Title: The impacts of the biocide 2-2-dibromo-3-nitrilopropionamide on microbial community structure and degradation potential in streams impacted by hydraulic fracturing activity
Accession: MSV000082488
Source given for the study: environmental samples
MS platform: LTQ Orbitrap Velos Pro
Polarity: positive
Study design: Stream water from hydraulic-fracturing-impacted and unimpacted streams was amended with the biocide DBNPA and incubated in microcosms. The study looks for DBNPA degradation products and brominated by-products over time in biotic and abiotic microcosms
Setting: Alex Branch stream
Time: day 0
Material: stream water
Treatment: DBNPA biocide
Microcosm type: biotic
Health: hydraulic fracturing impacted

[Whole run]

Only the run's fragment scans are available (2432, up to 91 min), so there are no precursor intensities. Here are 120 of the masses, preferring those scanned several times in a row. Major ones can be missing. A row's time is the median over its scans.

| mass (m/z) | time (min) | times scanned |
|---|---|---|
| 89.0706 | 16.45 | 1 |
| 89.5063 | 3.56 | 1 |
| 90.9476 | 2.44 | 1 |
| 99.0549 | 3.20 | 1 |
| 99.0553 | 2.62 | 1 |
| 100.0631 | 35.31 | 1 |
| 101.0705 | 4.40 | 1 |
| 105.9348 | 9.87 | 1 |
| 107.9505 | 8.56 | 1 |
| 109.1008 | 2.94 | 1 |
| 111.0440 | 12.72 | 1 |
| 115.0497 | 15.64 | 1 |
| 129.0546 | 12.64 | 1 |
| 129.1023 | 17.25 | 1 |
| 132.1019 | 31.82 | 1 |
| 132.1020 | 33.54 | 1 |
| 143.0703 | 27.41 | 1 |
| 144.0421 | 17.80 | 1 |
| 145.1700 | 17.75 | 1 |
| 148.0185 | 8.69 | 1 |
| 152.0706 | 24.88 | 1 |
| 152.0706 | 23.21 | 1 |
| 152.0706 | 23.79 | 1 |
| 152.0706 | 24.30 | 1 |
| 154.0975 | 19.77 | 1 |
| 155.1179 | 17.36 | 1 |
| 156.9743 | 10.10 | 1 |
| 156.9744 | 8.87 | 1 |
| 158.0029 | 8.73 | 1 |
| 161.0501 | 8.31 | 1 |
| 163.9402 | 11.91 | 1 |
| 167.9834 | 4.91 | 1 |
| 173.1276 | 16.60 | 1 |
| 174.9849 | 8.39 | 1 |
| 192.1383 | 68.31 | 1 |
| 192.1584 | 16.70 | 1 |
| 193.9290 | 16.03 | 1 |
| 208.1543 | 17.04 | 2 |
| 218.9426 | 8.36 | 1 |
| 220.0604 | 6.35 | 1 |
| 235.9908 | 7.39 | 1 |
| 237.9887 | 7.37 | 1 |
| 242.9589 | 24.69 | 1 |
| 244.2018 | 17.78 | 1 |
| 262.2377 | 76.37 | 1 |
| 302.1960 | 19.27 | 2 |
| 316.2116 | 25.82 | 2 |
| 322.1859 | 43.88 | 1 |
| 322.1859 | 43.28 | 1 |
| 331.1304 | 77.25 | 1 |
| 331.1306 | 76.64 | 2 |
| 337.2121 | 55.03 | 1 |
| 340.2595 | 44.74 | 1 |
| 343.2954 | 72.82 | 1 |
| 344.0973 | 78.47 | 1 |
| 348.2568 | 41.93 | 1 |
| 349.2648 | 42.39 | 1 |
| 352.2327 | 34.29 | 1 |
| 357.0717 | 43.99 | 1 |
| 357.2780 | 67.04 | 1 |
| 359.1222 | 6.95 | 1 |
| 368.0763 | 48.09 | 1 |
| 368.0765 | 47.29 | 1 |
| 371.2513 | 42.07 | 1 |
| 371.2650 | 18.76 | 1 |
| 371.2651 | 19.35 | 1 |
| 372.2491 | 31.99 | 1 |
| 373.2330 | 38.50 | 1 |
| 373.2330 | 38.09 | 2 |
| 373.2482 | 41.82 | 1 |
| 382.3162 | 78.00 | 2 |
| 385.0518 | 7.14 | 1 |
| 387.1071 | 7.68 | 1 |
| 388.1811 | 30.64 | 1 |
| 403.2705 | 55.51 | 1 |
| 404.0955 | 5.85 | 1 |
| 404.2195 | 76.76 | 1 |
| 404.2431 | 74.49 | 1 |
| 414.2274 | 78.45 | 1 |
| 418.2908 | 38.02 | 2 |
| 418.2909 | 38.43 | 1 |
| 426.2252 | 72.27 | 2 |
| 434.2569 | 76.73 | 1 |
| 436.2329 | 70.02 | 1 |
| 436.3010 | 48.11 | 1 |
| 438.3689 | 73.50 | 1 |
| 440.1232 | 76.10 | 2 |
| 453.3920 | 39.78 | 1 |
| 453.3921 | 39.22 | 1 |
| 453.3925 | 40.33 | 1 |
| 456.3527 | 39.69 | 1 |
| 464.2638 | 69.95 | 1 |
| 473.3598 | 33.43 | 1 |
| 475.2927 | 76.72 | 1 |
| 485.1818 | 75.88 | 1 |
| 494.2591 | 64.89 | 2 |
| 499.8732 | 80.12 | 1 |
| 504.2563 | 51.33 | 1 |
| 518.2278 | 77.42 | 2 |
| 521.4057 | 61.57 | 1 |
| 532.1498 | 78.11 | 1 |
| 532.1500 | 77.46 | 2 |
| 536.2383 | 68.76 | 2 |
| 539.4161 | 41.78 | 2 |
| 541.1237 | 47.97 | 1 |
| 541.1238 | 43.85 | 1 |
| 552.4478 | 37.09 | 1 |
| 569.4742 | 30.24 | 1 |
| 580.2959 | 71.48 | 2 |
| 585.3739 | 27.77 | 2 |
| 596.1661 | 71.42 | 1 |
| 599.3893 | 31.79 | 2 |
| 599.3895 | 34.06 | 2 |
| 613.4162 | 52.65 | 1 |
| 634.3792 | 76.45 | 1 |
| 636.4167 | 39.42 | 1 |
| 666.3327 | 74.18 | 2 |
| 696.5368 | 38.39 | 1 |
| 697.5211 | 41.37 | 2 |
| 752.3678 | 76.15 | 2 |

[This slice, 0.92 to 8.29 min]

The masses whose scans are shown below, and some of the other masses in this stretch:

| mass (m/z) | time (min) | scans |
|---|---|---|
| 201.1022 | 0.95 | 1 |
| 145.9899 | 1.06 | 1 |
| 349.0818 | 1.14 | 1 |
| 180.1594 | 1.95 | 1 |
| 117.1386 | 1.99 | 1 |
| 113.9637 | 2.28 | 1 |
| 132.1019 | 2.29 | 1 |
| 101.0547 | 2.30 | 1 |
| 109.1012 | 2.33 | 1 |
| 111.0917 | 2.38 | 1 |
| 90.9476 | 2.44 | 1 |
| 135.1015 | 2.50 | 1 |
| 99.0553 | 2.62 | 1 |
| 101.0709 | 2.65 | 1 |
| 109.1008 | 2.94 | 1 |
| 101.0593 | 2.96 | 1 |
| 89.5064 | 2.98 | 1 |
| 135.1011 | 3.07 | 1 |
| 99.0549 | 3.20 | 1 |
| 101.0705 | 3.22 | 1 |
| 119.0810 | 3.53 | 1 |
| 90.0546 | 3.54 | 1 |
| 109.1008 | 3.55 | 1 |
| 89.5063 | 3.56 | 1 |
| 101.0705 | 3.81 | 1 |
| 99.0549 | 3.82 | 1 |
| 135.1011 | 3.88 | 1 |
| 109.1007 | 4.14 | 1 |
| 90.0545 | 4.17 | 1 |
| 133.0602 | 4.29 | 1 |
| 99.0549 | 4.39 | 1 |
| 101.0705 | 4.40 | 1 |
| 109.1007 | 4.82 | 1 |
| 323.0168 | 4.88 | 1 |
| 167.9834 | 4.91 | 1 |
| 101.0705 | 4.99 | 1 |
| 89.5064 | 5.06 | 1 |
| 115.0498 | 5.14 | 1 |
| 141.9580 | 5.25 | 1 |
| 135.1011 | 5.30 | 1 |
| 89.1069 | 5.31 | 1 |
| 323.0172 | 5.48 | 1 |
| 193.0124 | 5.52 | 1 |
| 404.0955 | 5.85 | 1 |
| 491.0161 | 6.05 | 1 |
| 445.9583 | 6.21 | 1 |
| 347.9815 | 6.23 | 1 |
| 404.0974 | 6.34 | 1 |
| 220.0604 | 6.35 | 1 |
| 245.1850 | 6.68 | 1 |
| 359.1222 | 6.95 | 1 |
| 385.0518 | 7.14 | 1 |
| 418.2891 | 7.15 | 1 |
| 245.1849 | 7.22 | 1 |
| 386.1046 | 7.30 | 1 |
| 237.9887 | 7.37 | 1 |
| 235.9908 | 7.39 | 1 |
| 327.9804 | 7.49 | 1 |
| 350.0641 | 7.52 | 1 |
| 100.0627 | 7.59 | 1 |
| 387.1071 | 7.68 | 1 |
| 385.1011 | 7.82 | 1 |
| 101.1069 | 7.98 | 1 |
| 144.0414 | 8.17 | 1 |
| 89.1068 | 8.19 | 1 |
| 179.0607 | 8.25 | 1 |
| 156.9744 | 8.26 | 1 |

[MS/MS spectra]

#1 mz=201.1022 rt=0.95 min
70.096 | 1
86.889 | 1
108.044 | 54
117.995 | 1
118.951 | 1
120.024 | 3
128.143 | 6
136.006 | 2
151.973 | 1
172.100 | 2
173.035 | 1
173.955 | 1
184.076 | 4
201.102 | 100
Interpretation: [M+H]+ of C12H12N2O; probably 4,4`-Oxydianiline, Nc1ccc(Oc2ccc(N)cc2)cc1 or a near isomer. Likely class: Benzene and substituted derivatives.
Structure candidates for C12H12N2O [M+H]+, most likely first: 4,4`-Oxydianiline, Nc1ccc(Oc2ccc(N)cc2)cc1: 0.46; other: 0.54
Fragment ions: 201.102 C12H13N2O+ precursor; 184.076 C12H10NO+; 108.044 C6H6NO+

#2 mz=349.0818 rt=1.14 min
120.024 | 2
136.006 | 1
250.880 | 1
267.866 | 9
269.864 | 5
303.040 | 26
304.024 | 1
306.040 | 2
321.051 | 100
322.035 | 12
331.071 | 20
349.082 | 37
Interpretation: Precursor loses H2O to 331.071, C2H4 to 321.051, C2H6O to 303.040. Ranked ion formulas (unconfirmed): C19H13N2O5+, score 0.79. If right, neutral C19H12N2O5, [M+H]+. Under C19H13N2O5+: assigned ions: 331.071 C19H11N2O4+, 321.051 C17H9N2O5+.

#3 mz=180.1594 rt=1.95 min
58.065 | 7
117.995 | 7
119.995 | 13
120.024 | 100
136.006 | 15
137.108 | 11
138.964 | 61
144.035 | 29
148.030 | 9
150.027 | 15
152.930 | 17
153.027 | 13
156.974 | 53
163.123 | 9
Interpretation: No annotation.

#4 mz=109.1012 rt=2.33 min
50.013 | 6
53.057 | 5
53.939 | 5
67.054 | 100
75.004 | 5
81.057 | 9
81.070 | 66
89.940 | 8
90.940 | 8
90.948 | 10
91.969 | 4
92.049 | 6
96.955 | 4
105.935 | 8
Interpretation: Ion formula probably C8H13+. This spectrum alone may not be enough to confirm it.
Fragment ions: 81.070 C6H9+; 67.054 C5H7+

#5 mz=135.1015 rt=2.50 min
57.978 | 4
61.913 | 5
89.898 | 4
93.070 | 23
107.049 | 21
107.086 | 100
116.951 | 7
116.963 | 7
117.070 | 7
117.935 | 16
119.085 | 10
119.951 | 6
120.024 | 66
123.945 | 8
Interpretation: Unknown.

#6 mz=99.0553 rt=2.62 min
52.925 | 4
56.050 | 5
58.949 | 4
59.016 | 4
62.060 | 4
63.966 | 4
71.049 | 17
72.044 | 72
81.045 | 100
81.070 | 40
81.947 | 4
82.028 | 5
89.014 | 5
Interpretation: C4H7N2O+; most likely C4H6N2O as [M+H]+. No structure assigned.
Structure candidates for C4H6N2O [M+H]+, most likely first: 1H-imidazol-5-ylmethanol, OCc1cnc[nH]1: 0.20; 4,5-dihydropyrimidin-5-ol, OC1C=NC=NC1: 0.09; N-(cyanomethyl)acetamide, CC(=O)NCC#N: 0.03; other: 0.68
Fragment ions: 82.028 C4H4NO+; 81.045 C4H5N2+; 72.044 C3H6NO+; 56.050 C3H6N+

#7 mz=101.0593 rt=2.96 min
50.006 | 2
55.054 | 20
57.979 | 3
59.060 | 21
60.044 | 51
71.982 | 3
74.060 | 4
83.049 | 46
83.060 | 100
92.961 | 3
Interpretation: C5H9O2+; most likely C5H8O2 as [M+H]+. No structure assigned. Some main peaks are unassigned, so the spectrum may be mixed.

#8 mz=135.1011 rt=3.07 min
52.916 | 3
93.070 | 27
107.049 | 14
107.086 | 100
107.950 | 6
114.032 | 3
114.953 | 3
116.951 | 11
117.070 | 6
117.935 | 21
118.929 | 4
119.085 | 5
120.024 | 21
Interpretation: Unassigned.

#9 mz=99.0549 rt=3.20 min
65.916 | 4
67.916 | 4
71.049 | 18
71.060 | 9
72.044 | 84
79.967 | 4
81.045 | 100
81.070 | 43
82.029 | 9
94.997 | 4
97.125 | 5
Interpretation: C4H7N2O+; most likely C4H6N2O as [M+H]+. No structure assigned.
Structure candidates for C4H6N2O [M+H]+, most likely first: 1H-imidazol-5-ylmethanol, OCc1cnc[nH]1: 0.20; 4,5-dihydropyrimidin-5-ol, OC1C=NC=NC1: 0.09; N-(cyanomethyl)acetamide, CC(=O)NCC#N: 0.03; other: 0.68
Fragment ions: 82.029 C4H4NO+; 81.045 C4H5N2+; 72.044 C3H6NO+; 71.060 C3H7N2+

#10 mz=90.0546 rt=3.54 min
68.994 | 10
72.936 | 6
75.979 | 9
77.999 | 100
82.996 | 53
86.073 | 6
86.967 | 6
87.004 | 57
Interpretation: Ion formula C3H8NO2+; adduct and structure open. Some main peaks are unassigned, so the spectrum may be mixed.

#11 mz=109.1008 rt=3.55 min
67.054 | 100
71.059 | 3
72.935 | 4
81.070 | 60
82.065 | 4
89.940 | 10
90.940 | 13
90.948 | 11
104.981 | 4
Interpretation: Ion formula C8H13+; adduct and structure open.
Fragment ions: 81.070 C6H9+; 67.054 C5H7+

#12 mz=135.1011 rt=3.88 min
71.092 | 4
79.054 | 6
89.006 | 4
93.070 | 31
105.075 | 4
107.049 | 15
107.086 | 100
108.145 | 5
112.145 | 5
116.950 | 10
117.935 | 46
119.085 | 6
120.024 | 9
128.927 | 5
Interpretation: Unassigned.

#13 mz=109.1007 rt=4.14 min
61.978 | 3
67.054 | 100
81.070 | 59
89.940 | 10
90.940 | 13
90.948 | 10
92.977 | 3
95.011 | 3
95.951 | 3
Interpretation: Ion formula C8H13+; adduct and structure open.
Fragment ions: 81.070 C6H9+; 67.054 C5H7+

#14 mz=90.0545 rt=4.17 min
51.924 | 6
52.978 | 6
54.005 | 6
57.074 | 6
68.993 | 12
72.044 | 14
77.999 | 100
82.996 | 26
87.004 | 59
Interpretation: Ion formula C3H8NO2+; adduct and structure open. Some main peaks are unassigned, so the spectrum may be mixed.

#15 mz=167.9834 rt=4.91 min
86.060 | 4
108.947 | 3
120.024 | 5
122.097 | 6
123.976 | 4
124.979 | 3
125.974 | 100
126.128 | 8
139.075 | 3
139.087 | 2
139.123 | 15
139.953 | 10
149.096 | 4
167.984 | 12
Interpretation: Precursor loses C2H2O to 125.974.

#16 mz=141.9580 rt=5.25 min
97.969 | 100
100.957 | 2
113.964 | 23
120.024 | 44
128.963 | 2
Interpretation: Likely inorganic or metal-containing ion.

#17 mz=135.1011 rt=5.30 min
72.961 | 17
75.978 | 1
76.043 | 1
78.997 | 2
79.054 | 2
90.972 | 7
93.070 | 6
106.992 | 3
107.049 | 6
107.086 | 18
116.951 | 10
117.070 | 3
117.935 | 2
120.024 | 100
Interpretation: Unassigned.

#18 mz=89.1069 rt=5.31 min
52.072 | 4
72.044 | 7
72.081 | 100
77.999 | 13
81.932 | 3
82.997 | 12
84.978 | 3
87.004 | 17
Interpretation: [M+H]+ of C4H12N2; best candidate, uncertain: Putrescine, NCCCCN.
Structure candidates for C4H12N2 [M+H]+, most likely first: Putrescine, NCCCCN: 0.58; other: 0.42
Fragment ions: 72.081 C4H10N+

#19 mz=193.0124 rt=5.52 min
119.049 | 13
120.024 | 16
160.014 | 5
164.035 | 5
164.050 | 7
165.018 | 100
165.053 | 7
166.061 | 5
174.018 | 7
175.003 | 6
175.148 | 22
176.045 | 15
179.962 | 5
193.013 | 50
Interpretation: C9H5O5+; most likely C9H4O5 as [M+H]+. No structure assigned.
Structure candidates for C9H4O5 [M+H]+, most likely first: Trimellitic anhydride, O=C(O)c1ccc2c(c1)C(=O)OC2=O: 0.45; 4-hydroxycyclohepta[c]furan-1,3,5-trione, O=C1OC(=O)c2c1cccc(=O)c2O: 0.04; other: 0.51
Fragment ions: 193.013 C9H5O5+ precursor; 165.018 C8H5O4+

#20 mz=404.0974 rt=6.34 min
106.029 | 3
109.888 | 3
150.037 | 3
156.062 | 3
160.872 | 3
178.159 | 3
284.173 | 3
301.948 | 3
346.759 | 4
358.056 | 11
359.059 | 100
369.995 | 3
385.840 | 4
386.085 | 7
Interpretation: Precursor loses C2H6O to 358.056. Ranked ion formulas (unconfirmed): C12H23NO12P+, score 0.34.

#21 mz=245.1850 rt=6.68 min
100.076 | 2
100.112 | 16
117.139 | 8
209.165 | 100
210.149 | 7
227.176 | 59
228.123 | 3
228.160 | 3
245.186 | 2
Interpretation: C12H25N2O3+; most likely C12H24N2O3 as [M+H]+. No structure assigned.
Structure candidates for C12H24N2O3 [M+H]+, most likely first: 6-(6-aminohexylamino)-6-oxohexanoic acid, NCCCCCCNC(=O)CCCCC(=O)O (in silico): 0.14; other: 0.86
Fragment ions: 245.186 C12H25N2O3+ precursor; 227.176 C12H23N2O2+; 210.149 C12H20NO2+; 209.165 C12H21N2O+; 117.139 C6H17N2+; 100.112 C6H14N+

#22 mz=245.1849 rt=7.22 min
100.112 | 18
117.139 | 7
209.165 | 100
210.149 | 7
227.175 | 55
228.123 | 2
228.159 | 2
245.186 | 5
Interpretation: C12H25N2O3+; most likely C12H24N2O3 as [M+H]+. No structure assigned.
Structure candidates for C12H24N2O3 [M+H]+, most likely first: 6-(6-aminohexylamino)-6-oxohexanoic acid, NCCCCCCNC(=O)CCCCC(=O)O (in silico): 0.14; other: 0.86
Fragment ions: 245.186 C12H25N2O3+ precursor; 227.175 C12H23N2O2+; 210.149 C12H20NO2+; 209.165 C12H21N2O+; 117.139 C6H17N2+; 100.112 C6H14N+

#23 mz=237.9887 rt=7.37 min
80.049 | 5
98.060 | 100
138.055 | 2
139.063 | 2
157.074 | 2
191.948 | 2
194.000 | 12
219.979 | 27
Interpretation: Precursor loses H2O to 219.979, CO2 to 194.000.

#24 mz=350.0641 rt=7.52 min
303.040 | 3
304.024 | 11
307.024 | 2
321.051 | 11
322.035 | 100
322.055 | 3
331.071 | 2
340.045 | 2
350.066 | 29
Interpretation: Precursor loses C2H4 to 322.035, C2H6O to 304.024.

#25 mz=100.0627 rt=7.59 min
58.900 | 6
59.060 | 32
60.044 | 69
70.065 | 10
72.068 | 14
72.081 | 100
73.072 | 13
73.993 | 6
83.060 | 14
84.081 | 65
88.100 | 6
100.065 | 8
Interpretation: Precursor loses CO to 72.068. Small ions: 83.060 C4H7N2+, 70.065 C4H8N+, 60.044 C2H6NO+, 59.060 C2H7N2+.

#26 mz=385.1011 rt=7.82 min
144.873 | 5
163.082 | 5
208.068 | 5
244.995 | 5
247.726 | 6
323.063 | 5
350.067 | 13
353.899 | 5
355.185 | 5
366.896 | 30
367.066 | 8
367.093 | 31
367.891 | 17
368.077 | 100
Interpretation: Precursor loses NH3 to 368.077, H2O to 367.093. Ranked ion formulas (unconfirmed): C19H17N2O7+, score 0.70. If right, neutral C19H16N2O7, [M+H]+. Under C19H17N2O7+: peaks explained: 368.077 C19H14NO7+, 367.093 C19H15N2O6+, 350.067 C19H12NO6+.

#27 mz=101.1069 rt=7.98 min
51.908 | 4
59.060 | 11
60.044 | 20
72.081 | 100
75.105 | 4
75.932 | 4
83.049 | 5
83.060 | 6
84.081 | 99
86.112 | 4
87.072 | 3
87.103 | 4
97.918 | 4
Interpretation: C5H13N2+; most likely C5H12N2 as [M+H]+. No structure assigned.
Fragment ions: 84.081 C5H10N+; 72.081 C4H10N+; 59.060 C2H7N2+

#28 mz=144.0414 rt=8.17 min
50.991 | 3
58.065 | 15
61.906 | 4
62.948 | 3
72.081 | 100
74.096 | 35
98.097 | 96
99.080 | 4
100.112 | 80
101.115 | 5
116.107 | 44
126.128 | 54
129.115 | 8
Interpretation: No annotation.

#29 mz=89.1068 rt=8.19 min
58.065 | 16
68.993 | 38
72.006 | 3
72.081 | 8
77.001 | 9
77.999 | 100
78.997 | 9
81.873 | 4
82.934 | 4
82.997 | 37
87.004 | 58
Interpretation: C4H13N2+; most likely C4H12N2 as [M+H]+. No structure assigned. Some main peaks are unassigned, so the spectrum may be mixed.

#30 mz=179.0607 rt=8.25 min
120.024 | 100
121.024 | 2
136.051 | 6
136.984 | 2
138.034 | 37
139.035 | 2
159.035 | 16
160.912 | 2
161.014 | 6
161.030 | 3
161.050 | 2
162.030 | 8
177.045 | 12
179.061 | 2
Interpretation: Ranked ion formulas (unconfirmed): C4H11N4O2S+, score 0.28.

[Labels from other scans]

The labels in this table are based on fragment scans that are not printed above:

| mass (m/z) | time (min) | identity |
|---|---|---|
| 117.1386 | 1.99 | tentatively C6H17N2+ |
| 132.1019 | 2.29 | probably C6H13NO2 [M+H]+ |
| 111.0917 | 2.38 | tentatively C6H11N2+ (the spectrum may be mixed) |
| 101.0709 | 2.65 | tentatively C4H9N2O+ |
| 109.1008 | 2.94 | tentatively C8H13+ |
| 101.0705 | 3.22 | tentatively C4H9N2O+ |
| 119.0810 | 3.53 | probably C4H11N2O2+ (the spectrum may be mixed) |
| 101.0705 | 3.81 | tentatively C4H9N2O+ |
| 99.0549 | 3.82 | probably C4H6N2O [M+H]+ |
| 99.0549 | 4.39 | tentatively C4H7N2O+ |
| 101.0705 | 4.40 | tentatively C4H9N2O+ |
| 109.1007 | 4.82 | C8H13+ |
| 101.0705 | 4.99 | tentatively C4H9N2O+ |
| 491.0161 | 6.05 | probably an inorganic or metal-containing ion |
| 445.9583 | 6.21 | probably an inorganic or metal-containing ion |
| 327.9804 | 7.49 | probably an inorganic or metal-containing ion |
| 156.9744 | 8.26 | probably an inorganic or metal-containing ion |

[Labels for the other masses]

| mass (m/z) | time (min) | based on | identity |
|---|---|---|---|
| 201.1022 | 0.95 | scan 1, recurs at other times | likely 4,4`-Oxydianiline or an isomer, C12H12N2O [M+H]+, usually a lab contaminant (perhaps background, or a peak's tail) |
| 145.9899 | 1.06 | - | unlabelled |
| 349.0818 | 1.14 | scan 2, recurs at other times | unlabelled (perhaps background, or a peak's tail) |
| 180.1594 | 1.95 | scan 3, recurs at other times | unlabelled (perhaps background, or a peak's tail) |
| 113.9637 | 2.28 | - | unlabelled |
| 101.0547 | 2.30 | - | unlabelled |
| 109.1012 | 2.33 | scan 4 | tentatively C8H13+ |
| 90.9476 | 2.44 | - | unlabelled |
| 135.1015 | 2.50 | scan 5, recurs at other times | unlabelled (perhaps background, or a peak's tail) |
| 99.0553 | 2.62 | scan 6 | probably C4H6N2O [M+H]+ |
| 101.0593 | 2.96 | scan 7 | probably C5H8O2 [M+H]+ (the spectrum may be mixed) |
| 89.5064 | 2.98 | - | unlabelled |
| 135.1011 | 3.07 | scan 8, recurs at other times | unlabelled (perhaps background, or a peak's tail) |
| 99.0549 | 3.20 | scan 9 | probably C4H6N2O [M+H]+ |
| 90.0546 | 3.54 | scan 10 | probably C3H8NO2+ (the spectrum may be mixed) |
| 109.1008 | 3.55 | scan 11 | C8H13+ |
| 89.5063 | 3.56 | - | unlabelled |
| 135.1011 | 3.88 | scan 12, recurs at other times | unlabelled (perhaps background, or a peak's tail) |
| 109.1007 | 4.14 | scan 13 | C8H13+ |
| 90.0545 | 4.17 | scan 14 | probably C3H8NO2+ (the spectrum may be mixed) |
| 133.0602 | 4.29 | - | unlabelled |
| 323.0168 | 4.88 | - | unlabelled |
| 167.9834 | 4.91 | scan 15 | unlabelled |
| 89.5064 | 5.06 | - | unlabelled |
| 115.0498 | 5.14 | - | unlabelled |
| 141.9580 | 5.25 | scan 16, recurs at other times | probably an inorganic or metal-containing ion (perhaps background, or a peak's tail) |
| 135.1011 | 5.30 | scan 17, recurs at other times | unlabelled (perhaps background, or a peak's tail) |
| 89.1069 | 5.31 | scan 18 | tentatively Putrescine, C4H12N2 [M+H]+ |
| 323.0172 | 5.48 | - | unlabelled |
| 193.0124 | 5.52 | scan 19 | probably C9H4O5 [M+H]+ |
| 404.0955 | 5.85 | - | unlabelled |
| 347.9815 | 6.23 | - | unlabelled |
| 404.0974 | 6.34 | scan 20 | unlabelled |
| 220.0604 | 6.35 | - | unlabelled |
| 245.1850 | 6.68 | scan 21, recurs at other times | probably C12H24N2O3 [M+H]+ (perhaps background, or a peak's tail) |
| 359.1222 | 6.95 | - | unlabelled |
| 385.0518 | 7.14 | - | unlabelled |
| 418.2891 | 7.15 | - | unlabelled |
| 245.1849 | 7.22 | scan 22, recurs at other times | probably C12H24N2O3 [M+H]+ (perhaps background, or a peak's tail) |
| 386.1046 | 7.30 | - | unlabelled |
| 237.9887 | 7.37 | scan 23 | unlabelled |
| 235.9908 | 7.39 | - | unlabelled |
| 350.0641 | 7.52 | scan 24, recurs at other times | unlabelled (perhaps background, or a peak's tail) |
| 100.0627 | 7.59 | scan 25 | unlabelled |
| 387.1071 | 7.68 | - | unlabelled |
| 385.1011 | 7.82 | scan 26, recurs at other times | unlabelled (perhaps background, or a peak's tail) |
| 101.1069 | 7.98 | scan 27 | probably C5H12N2 [M+H]+ |
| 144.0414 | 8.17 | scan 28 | unlabelled |
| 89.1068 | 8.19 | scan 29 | probably C4H12N2 [M+H]+ (the spectrum may be mixed) |
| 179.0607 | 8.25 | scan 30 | unlabelled |